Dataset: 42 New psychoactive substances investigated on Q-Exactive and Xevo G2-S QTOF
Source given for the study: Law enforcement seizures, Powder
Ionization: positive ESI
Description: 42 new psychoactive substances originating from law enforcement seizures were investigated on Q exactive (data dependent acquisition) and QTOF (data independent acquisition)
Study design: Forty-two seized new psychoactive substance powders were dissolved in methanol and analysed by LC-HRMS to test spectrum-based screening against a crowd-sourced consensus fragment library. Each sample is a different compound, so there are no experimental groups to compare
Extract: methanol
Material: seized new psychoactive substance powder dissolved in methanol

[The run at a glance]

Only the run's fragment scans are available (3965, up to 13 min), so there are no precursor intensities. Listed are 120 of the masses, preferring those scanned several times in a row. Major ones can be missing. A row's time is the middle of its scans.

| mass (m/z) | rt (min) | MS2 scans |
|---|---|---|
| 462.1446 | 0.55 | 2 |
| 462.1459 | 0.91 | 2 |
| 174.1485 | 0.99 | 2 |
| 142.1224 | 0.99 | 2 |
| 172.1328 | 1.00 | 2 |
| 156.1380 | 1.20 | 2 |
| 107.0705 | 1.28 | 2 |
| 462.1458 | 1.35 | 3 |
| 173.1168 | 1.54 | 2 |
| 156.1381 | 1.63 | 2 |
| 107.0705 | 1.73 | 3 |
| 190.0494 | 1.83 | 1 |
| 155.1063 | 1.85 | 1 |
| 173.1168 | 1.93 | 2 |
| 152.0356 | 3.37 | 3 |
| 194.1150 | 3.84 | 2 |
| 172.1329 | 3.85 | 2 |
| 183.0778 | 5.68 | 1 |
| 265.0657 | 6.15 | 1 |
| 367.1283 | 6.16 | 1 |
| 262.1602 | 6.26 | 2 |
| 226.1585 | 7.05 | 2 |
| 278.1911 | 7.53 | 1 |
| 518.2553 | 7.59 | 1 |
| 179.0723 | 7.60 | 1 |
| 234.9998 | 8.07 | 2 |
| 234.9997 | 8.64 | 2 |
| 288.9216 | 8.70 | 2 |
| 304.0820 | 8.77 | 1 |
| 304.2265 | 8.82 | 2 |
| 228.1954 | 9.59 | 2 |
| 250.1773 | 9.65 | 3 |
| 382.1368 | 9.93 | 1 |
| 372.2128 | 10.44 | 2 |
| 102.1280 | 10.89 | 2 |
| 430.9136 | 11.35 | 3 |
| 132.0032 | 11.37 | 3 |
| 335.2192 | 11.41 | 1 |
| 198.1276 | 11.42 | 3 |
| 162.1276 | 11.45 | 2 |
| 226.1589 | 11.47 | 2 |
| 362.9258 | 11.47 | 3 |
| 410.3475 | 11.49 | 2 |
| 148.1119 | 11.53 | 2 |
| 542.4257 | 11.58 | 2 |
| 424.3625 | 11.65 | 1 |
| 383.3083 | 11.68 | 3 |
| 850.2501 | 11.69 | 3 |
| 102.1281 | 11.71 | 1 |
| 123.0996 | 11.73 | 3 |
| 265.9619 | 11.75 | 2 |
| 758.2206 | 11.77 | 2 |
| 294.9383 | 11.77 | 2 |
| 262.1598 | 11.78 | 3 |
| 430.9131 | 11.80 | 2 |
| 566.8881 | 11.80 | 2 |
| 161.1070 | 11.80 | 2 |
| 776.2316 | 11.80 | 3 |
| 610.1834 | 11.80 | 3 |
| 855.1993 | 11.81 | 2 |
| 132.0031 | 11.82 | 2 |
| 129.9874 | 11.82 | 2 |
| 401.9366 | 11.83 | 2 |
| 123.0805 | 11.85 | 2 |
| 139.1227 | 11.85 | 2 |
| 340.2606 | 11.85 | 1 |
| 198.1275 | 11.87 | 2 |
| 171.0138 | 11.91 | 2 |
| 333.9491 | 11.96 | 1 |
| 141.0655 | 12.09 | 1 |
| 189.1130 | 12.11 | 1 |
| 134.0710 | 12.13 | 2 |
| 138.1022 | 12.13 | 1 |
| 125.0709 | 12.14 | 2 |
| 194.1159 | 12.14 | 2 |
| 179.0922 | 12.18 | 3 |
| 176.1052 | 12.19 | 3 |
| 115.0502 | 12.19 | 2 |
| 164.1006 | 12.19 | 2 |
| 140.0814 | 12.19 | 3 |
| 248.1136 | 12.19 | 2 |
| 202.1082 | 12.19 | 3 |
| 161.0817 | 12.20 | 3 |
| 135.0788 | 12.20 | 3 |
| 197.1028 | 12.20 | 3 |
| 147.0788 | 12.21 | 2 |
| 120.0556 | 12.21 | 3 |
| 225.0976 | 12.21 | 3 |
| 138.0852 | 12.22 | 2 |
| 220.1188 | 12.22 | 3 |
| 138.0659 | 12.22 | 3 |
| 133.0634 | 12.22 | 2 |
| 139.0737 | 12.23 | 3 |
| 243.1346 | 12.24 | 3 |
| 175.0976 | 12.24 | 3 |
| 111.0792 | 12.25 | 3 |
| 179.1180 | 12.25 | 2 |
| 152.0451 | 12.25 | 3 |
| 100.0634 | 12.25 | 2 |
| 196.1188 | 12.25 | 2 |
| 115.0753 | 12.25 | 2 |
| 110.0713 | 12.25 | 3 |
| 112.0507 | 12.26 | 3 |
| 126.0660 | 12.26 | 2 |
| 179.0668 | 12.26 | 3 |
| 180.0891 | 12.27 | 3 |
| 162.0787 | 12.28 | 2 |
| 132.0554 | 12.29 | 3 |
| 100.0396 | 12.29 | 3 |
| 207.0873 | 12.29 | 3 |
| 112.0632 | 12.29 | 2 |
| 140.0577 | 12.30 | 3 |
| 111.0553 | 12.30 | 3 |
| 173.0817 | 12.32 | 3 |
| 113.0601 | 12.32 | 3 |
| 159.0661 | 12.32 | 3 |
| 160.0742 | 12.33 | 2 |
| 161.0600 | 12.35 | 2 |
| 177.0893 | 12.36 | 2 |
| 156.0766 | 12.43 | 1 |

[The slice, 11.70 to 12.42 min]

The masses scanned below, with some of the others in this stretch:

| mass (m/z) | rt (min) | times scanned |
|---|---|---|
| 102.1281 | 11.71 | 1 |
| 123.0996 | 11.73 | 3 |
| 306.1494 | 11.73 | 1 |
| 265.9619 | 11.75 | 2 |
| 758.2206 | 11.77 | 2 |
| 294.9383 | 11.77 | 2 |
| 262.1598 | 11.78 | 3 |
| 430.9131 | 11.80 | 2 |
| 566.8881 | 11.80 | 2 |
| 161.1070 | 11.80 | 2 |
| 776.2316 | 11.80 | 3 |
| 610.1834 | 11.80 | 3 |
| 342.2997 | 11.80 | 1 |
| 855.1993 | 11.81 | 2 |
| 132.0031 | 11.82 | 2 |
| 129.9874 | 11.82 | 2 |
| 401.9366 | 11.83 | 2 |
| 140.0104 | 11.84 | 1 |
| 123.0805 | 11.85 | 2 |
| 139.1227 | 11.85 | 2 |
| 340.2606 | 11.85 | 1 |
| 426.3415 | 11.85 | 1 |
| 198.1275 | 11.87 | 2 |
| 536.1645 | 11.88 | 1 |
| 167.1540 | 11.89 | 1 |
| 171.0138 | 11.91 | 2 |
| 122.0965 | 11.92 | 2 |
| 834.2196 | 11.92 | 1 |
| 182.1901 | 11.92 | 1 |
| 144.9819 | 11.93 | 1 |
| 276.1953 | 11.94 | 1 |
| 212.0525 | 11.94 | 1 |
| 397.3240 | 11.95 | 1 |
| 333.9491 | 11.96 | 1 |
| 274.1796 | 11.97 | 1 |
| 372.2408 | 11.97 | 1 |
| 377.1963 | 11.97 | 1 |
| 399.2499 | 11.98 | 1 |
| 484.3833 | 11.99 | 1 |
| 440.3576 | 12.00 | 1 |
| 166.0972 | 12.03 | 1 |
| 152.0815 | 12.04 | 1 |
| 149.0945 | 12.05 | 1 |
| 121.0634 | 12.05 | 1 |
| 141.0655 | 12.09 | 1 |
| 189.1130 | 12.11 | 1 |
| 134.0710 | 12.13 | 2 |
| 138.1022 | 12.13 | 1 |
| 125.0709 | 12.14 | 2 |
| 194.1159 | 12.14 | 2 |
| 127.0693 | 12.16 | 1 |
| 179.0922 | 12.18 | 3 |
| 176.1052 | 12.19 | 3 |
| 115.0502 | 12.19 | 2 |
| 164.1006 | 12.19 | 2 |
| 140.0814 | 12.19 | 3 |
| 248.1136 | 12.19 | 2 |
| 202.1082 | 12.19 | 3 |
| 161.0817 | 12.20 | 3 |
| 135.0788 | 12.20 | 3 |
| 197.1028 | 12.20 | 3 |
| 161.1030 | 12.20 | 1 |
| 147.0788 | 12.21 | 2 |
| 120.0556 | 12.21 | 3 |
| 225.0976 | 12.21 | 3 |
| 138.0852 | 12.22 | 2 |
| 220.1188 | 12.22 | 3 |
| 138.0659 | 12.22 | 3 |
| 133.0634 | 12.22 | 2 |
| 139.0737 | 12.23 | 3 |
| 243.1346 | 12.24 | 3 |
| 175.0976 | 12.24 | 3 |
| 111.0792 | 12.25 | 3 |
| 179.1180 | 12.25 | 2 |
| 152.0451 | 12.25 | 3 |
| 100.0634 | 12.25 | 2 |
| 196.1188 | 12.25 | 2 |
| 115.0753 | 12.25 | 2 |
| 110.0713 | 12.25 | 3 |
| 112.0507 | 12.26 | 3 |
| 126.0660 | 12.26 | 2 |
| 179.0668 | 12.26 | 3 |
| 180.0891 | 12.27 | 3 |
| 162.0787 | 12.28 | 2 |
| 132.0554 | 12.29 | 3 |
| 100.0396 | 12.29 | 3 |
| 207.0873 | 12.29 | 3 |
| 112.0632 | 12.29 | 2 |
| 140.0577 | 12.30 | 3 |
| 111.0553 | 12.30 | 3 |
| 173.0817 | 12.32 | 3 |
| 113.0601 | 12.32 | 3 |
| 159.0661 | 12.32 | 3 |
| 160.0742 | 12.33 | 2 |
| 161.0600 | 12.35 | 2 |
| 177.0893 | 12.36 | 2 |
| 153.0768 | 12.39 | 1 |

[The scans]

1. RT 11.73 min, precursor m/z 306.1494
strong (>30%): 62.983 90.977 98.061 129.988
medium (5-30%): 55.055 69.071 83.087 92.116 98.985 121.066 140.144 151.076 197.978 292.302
Fragments with one fitting formula: 140.144 C9H18N+, 98.061 C5H8NO+, 83.087 C6H11+, 69.071 C5H9+, 55.055 C4H7+. No formula scored well. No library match.

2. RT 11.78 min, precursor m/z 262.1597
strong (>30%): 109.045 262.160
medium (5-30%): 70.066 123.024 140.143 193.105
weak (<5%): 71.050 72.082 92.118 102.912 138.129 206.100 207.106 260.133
Fragments with one fitting formula: 140.143 C9H18N+, 138.129 C9H16N+, 70.066 C4H8N+. Commonly read as 70.066 (proline immonium), though other structures fit. No formula scored well. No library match.

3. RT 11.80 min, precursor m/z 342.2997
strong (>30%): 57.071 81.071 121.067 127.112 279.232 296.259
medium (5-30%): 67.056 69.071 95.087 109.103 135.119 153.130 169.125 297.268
Composition C20H40NO3+; not identified further.
Annotated peaks: 57.071 = C4H9+; 67.056 = C5H7+; 69.071 = C5H9+; 81.071 = C6H9+; 95.087 = C7H11+; 109.103 = C8H13+; 121.067 = C8H9O+; 127.112 = C8H15O+; 135.119 = C10H15+; 153.130 = C10H17O+ (C10H23NO2 lost); 279.232 = C18H31O2+; 296.259 = C18H34NO2+ (C2H6O lost)

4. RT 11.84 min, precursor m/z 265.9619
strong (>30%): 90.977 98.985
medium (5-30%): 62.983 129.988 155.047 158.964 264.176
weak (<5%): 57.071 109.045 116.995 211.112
Reads as inorganic or metal-containing ion.

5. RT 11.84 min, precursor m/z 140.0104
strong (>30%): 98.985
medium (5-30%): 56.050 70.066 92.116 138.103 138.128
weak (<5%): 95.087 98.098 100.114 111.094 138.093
Ion formula probably C2H7NO4P+.
Annotated peaks: 98.985 = H4O4P+ (C2H3N lost)

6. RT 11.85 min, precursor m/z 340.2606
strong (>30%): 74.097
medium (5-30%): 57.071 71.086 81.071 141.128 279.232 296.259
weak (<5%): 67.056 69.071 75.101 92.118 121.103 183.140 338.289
Fragments with one fitting formula: 81.071 C6H9+, 74.097 C4H12N+, 71.086 C5H11+, 57.071 C4H9+. Candidate ion formulas, none certain: C18H34N3O3+ 0.17. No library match.

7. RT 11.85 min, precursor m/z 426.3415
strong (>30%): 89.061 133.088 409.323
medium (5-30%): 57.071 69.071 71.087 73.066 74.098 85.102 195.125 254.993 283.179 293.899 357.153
[M+NH4]+ of C21H44O7; a weak lead is CCCCCCCCCOCCOCCOCCOCCOCCOCCO or something close to it. Class: Organooxygen compounds.
Annotated peaks: 57.071 = C4H9+; 69.071 = C5H9+; 71.087 = C5H11+; 73.066 = C4H9O+; 85.102 = C6H13+; 89.061 = C4H9O2+; 133.088 = C6H13O3+; 195.125 = C8H19O5+; 283.179 = C12H27O7+ (C9H21N lost)
Chance of each structure for C21H44O7 [M+NH4]+: CCCCCCCCCOCCOCCOCCOCCOCCOCCO (37%); CC(C)CCCCCCOCCOCCOCCOCCOCCOCCO (in silico) (4%); none of these (59%)

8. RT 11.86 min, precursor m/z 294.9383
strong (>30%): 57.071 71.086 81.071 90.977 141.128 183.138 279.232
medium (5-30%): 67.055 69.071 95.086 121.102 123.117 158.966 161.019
Reads as salt cluster ion. This scan alone may not settle the call.

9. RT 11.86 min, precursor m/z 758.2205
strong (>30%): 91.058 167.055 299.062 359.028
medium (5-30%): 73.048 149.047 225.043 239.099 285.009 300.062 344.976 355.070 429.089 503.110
Reads as siloxane background ion.

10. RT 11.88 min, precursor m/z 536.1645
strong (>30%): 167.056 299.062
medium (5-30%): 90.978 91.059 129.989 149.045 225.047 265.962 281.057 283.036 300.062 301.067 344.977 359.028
Reads as siloxane background ion.

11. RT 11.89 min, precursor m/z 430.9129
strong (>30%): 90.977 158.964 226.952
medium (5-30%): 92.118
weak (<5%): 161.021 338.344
Reads as salt cluster ion.

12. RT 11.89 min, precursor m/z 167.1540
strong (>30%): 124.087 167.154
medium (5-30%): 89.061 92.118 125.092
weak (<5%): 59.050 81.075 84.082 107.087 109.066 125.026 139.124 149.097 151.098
Fragments with one fitting formula: 84.082 C5H10N+. No formula scored well. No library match.

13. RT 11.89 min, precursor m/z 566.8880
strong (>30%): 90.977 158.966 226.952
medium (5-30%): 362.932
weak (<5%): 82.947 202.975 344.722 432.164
Reads as salt cluster ion.

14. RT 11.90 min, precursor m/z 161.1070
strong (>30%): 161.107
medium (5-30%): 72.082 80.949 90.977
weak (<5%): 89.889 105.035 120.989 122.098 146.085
Ion formula probably C10H13N2+.

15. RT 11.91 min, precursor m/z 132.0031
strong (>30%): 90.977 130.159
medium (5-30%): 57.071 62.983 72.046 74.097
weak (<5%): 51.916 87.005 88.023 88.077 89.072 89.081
No formula scored well. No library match.

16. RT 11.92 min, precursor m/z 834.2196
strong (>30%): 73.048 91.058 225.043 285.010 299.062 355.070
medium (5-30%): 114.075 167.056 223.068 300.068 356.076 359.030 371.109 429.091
Reads as siloxane background ion.

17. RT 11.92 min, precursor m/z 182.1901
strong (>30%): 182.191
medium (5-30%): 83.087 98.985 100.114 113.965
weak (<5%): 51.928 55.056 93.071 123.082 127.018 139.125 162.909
Composition C12H24N+; not identified further.
Annotated peaks: 55.056 = C4H7+ (C8H17N lost); 83.087 = C6H11+ (C6H13N lost); 93.071 = C7H9+; 100.114 = C6H14N+ (C6H10 lost); 182.191 = C12H24N+ (precursor)

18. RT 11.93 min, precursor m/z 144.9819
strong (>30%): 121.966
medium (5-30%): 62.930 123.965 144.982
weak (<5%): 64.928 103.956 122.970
Reads as inorganic or metal-containing ion.

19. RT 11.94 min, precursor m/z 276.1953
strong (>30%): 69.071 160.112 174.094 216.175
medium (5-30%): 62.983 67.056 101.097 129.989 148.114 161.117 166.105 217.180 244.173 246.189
Ion formula probably C17H26NO2+.
Annotated peaks: 67.056 = C5H7+; 69.071 = C5H9+; 101.097 = C6H13O+ (C11H13NO lost); 148.114 = C10H14N+ (C7H12O2 lost); 160.112 = C11H14N+ (C6H12O2 lost); 216.175 = C15H22N+ (C2H4O2 lost)

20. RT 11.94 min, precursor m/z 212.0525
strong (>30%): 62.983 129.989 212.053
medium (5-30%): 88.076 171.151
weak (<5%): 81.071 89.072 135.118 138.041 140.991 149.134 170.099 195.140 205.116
Ion formula probably C7H11NNaO5+. The call may need more than this one scan.
Annotated peaks: 81.071 = C6H9+ (CH2NNaO5 lost); 88.076 = C4H10NO+ (C3HNaO4 lost); 212.053 = C7H11NNaO5+ (precursor)
Chance of each structure for C7H11NO5 [M+Na]+: N-acetyl-dl-glutamic acid, CC(=O)NC(CCC(=O)O)C(=O)O (29%); none of these (71%)

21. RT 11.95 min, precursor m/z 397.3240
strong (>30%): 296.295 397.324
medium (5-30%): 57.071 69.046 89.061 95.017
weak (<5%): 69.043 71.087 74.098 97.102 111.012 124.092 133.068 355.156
Fragments with one fitting formula: 89.061 C4H9O2+, 74.098 C4H12N+, 71.087 C5H11+, 69.046 C3H5N2+, 57.071 C4H9+. No formula scored well. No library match.

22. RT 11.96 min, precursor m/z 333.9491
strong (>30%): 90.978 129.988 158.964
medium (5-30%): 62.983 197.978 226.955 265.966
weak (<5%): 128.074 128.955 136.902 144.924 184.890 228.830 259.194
Reads as inorganic or metal-containing ion.

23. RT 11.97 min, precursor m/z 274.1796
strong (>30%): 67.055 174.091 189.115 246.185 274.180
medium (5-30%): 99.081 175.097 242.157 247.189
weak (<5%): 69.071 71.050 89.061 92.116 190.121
Ion formula probably C17H24NO2+.
Annotated peaks: 67.055 = C5H7+; 99.081 = C6H11O+ (C11H13NO lost); 174.091 = C11H12NO+ (C6H12O lost); 246.185 = C16H24NO+ (CO lost); 274.180 = C17H24NO2+ (precursor)
Chance of each structure for C17H23NO2 [M+H]+: CC1(C)CC(=O)C2=C(C1)NC1=C(C2)C(=O)CC(C)(C)C1 (38%); 3-(2-cyclohexylethyl)-5-methoxy-1,3-dihydroindol-2-one, COc1ccc2c(c1)C(CCC1CCCCC1)C(=O)N2 (4%); C=C(C)Cc1c(O)c(C)c(C)c2c1CC(C)(C)N2C=O (3%); none of these (55%)

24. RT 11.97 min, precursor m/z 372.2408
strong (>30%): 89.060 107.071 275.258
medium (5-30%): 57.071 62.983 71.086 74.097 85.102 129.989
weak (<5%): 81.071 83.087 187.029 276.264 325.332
[M+NH4]+ of C16H34O6S; a weak lead is 2-(2-dodecoxyethoxy)ethyl hydrogen sulfate, CCCCCCCCCCCCOCCOCCOS(=O)(=O)O or something close to it. Class: Organic sulfuric acids and derivatives.
Annotated peaks: 57.071 = C4H9+; 71.086 = C5H11+; 81.071 = C6H9+; 85.102 = C6H13+; 89.060 = C4H9O2+; 107.071 = C4H11O3+; 187.029 = C4H11O6S+ (C12H27N lost); 275.258 = C16H35O3+ (H3NO3S lost)

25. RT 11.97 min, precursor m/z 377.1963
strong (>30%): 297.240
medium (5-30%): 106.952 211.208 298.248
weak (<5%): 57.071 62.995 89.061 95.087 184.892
Elutes with scan 24, and together they fit one molecule, C16H34O6S, as [M+NH4]+ there and [M+Na]+ here. The ion is then C16H34NaO6S+.
Annotated peaks: 89.061 = C4H9O2+; 95.087 = C7H11+; 211.208 = C14H27O+; 297.240 = C16H34NaO3+ (SO3 lost)
Chance of each structure for C16H34O6S [M+Na]+: 2-(2-dodecoxyethoxy)ethyl hydrogen sulfate, CCCCCCCCCCCCOCCOCCOS(=O)(=O)O (45%); none of these (55%)

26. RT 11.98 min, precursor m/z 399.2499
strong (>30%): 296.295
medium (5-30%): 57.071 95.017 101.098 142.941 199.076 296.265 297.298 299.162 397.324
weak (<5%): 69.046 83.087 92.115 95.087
Composition C18H40O7P+; not identified further.

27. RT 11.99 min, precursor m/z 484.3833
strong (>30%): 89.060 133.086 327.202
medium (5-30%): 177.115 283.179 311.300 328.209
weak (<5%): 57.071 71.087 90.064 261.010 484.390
Likely formula C24H50O8 ([M+NH4]+, ion C24H54NO8+). Class: Organooxygen compounds.
Annotated peaks: 57.071 = C4H9+; 89.060 = C4H9O2+; 133.086 = C6H13O3+; 327.202 = C14H31O8+ (C10H23N lost); 484.390 = C24H54NO8+ (precursor)
Chance of each structure for C24H50O8 [M+NH4]+: CCCCCCCCC(C)OCCOCCOCCOCCOCCOCCOCCO (in silico) (7%); CCCCCCCCCCOCCOCCOCCOCCOCCOCCOCCO (5%); CCCCCCC(CCC)OCCOCCOCCOCCOCCOCCOCCO (5%); CCCCCC(CCCC)OCCOCCOCCOCCOCCOCCOCCO (4%); CCCCCCCC(CC)OCCOCCOCCOCCOCCOCCOCCO (in silico) (3%); none of these (76%)

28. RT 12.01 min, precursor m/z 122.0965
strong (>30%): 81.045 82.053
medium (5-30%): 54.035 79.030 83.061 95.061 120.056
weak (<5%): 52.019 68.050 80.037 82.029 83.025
Likely formula C8H11N ([M+H]+, ion C8H12N+). Much of the strong signal is not assigned to this ion.

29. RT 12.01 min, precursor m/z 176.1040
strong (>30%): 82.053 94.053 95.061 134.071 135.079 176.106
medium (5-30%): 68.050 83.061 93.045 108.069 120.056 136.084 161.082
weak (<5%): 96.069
Ion formula probably C9H15NNaO+. Another ion of the same compound would help confirm this.
Annotated peaks: 68.050 = C4H6N+ (C5H9NaO lost); 135.079 = C7H12NaO+ (C2H3N lost); 176.106 = C9H15NNaO+ (precursor)

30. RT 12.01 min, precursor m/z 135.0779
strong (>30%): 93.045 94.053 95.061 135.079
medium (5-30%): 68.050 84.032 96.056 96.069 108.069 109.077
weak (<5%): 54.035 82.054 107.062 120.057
Neutral losses: HCN to 108.069. Fragments with one fitting formula: 95.061 C5H7N2+, 68.050 C4H6N+. No formula scored well. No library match.

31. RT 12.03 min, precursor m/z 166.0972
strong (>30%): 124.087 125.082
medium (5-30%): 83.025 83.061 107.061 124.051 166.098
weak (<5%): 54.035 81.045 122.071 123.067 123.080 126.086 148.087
Likely formula C8H11N3O ([M+H]+, ion C8H12N3O+).
Annotated peaks: 83.025 = C3H3N2O+ (C5H9N lost); 83.061 = C4H7N2+ (C4H5NO lost); 107.061 = C6H7N2+ (C2H5NO lost); 124.051 = C5H6N3O+ (C3H6 lost); 124.087 = C6H10N3+ (C2H2O lost); 166.098 = C8H12N3O+ (precursor)
Chance of each structure for C8H11N3O [M+H]+: N-(2,5-dimethylpyrimidin-4-yl)acetamide, CC(=O)Nc1nc(C)ncc1C (in silico) (9%); CC(=O)Nc1cnc(C)nc1C (in silico) (4%); CC(=O)Nc1nc(C)cnc1C (in silico) (4%); none of these (83%)

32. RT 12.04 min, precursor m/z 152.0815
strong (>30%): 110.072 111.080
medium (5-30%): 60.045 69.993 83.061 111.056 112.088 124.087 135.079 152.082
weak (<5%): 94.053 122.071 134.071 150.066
Ion formula probably C7H10N3O+.
Annotated peaks: 60.045 = C2H6NO+ (C5H4N2 lost); 83.061 = C4H7N2+ (C3H3NO lost); 110.072 = C5H8N3+ (C2H2O lost); 111.056 = C5H7N2O+ (C2H3N lost); 122.071 = C6H8N3+ (CH2O lost); 124.087 = C6H10N3+ (CO lost); 134.071 = C7H8N3+ (H2O lost); 152.082 = C7H10N3O+ (precursor)

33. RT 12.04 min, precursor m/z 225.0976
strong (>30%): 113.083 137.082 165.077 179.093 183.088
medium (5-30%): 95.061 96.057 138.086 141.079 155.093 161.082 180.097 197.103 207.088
Likely formula C9H12N4O3 ([M+H]+, ion C9H13N4O3+).
Annotated peaks: 95.061 = C5H7N2+ (C4H6N2O3 lost); 113.083 = C4H9N4+ (C5H4O3 lost); 137.082 = C6H9N4+ (C3H4O3 lost); 155.093 = C6H11N4O+ (C3H2O2 lost); 161.082 = C8H9N4+ (CH2O2 + H2O lost); 165.077 = C7H9N4O+ (C2H4O2 lost); 179.093 = C8H11N4O+ (CH2O2 lost); 183.088 = C7H11N4O2+ (C2H2O lost); 197.103 = C8H13N4O2+ (CO lost); 207.088 = C9H11N4O2+ (H2O lost)

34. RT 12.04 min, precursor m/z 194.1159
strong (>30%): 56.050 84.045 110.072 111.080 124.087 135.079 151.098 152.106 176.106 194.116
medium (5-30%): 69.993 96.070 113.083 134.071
Ion formula probably C11H16NO2+. This scan alone may not settle the call.

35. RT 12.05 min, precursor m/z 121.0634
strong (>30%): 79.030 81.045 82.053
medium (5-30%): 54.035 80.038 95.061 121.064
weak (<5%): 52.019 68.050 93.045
Fragments with one fitting formula: 81.045 C4H5N2+, 54.035 C3H4N+. No formula scored well. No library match.

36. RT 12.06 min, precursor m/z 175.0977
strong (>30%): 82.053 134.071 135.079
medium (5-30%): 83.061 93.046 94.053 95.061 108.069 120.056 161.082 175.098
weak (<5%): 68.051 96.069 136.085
Ion formula probably C9H11N4+.
Annotated peaks: 68.051 = C4H6N+ (C5H5N3 lost); 83.061 = C4H7N2+ (C5H4N2 lost); 93.046 = C5H5N2+ (C4H6N2 lost); 95.061 = C5H7N2+ (C4H4N2 lost); 120.056 = C6H6N3+ (C3H5N lost); 134.071 = C7H8N3+ (C2H3N lost); 161.082 = C8H9N4+ (CH2 lost); 175.098 = C9H11N4+ (precursor)

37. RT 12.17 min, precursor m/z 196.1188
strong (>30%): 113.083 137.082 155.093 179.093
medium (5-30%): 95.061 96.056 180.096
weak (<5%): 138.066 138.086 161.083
Composition C8H14N5O+; not identified further.
Annotated peaks: 95.061 = C5H7N2+ (C3H7N3O lost); 96.056 = C4H6N3+ (C4H8N2O lost); 113.083 = C4H9N4+ (C4H5NO lost); 137.082 = C6H9N4+ (C2H5NO lost); 155.093 = C6H11N4O+ (C2H3N lost); 179.093 = C8H11N4O+ (NH3 lost)

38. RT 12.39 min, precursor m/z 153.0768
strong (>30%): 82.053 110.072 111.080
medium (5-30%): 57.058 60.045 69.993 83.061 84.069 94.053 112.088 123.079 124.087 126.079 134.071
Composition C6H9N4O+; not identified further. Another ion of the same compound would help confirm this.
Annotated peaks: 60.045 = C2H6NO+ (C4H3N3 lost); 83.061 = C4H7N2+ (C2H2N2O lost); 110.072 = C5H8N3+ (HNCO lost)

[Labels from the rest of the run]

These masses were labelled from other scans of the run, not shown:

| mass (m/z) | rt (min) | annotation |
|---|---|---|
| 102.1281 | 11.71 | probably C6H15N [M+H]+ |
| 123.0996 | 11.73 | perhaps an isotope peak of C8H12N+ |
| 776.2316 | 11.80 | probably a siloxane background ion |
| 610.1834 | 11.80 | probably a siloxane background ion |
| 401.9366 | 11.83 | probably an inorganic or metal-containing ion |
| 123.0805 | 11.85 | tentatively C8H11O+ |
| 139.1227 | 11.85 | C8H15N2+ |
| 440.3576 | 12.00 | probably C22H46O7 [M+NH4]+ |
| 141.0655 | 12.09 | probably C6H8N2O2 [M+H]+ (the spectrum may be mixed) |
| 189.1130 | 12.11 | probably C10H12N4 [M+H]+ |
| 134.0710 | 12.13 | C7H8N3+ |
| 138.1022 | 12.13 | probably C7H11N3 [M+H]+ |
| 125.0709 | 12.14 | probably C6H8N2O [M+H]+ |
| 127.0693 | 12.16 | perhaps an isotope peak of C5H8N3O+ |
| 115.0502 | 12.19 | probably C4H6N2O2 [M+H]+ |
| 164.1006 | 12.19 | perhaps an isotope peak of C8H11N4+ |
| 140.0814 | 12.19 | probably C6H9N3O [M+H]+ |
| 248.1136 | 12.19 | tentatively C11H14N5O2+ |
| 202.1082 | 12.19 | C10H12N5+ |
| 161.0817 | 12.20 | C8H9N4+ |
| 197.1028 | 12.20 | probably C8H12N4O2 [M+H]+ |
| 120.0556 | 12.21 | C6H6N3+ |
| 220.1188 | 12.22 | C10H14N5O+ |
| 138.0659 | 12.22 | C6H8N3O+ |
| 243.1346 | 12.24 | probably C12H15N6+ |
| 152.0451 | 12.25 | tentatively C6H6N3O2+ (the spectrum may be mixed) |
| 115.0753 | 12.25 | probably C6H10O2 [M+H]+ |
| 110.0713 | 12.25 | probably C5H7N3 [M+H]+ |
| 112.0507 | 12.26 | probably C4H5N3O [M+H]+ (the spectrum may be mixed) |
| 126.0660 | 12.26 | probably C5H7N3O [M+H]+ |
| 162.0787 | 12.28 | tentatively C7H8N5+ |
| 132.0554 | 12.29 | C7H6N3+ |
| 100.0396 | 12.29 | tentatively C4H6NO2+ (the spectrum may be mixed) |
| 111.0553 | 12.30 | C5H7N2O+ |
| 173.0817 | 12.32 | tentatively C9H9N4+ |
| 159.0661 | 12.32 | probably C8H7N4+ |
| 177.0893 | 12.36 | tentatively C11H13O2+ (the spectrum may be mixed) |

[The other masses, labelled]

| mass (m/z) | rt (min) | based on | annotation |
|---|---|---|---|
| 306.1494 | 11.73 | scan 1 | no label |
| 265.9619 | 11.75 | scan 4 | probably an inorganic or metal-containing ion |
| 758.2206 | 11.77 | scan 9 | probably a siloxane background ion |
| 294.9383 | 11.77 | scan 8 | probably a salt cluster ion |
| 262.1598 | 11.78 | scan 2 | no label |
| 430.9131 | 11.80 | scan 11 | probably a salt cluster ion |
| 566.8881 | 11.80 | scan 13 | probably a salt cluster ion |
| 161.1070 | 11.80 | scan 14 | tentatively C10H13N2+ |
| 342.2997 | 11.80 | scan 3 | C20H40NO3+ |
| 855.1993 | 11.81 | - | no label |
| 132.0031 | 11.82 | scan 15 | no label |
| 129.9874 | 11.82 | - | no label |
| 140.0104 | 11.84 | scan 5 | tentatively C2H7NO4P+ |
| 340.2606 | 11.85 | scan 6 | no label |
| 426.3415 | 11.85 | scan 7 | tentatively CCCCCCCCCOCCOCCOCCOCCOCCOCCO or an isomer, C21H44O7 [M+NH4]+, usually a lab contaminant |
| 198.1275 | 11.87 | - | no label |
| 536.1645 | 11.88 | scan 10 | probably a siloxane background ion |
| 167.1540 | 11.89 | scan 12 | no label |
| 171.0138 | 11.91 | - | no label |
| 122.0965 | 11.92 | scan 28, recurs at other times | probably C8H11N [M+H]+ (the spectrum may be mixed) (perhaps background, or a peak's tail) |
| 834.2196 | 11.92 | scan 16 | probably a siloxane background ion |
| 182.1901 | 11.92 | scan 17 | C12H24N+ |
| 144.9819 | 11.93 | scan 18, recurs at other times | probably an inorganic or metal-containing ion (perhaps background, or a peak's tail) |
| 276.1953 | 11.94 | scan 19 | tentatively C17H26NO2+ |
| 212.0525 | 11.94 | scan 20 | tentatively C7H11NNaO5+ |
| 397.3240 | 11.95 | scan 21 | no label |
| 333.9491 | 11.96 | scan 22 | probably an inorganic or metal-containing ion |
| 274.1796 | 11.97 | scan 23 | tentatively C17H24NO2+ |
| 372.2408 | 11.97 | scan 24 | tentatively 2-(2-dodecoxyethoxy)ethyl hydrogen sulfate or an isomer, C16H34O6S [M+NH4]+, usually a lab contaminant |
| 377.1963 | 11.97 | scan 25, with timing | probably [M+Na]+ of the molecule that gives 372.2408 (tentatively 2-(2-dodecoxyethoxy)ethyl hydrogen sulfate or an isomer), usually a lab contaminant |
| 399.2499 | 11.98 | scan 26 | probably C18H40O7P+ |
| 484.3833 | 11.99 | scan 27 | probably C24H50O8 [M+NH4]+ |
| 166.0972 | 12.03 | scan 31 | probably C8H11N3O [M+H]+ |
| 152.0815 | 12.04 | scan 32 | tentatively C7H10N3O+ |
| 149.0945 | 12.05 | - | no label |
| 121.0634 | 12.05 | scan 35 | no label |
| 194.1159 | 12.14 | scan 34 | tentatively C11H16NO2+ |
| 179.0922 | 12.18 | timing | probably [M+H-H2O]+ of the molecule that gives 197.1028 (C8H12N4O2) |
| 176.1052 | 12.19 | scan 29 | tentatively C9H15NNaO+ |
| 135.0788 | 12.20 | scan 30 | no label |
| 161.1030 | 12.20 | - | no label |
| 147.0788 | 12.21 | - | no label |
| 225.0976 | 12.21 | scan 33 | probably C9H12N4O3 [M+H]+ |
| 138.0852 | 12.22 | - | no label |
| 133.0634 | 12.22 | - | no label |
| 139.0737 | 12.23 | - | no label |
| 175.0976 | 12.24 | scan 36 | tentatively C9H11N4+ |
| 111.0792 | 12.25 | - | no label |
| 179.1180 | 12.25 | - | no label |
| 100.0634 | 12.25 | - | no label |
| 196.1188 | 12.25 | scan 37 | C8H14N5O+ |
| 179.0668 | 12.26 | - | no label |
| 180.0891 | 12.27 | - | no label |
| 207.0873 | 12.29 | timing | probably [M+H-H2O]+ of the molecule that gives 225.0976 (C9H12N4O3) |
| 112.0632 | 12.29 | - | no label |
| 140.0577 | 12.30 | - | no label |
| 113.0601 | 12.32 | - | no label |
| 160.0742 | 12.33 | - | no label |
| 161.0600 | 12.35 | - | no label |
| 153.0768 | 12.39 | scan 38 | probably C6H9N4O+ |

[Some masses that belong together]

- At 11.97 min, 2 masses probably come from one molecule, tentatively 2-(2-dodecoxyethoxy)ethyl hydrogen sulfate or an isomer (C16H34O6S), usually a lab contaminant: 372.2408 [M+NH4]+ and 377.1963 [M+Na]+.
- At 12.20 min, 2 masses probably come from one molecule, C8H12N4O2: 197.1028 [M+H]+ and 179.0922 [M+H-H2O]+.
- At 12.21 min, 2 masses probably come from one molecule, C9H12N4O3: 225.0976 [M+H]+ and 207.0873 [M+H-H2O]+.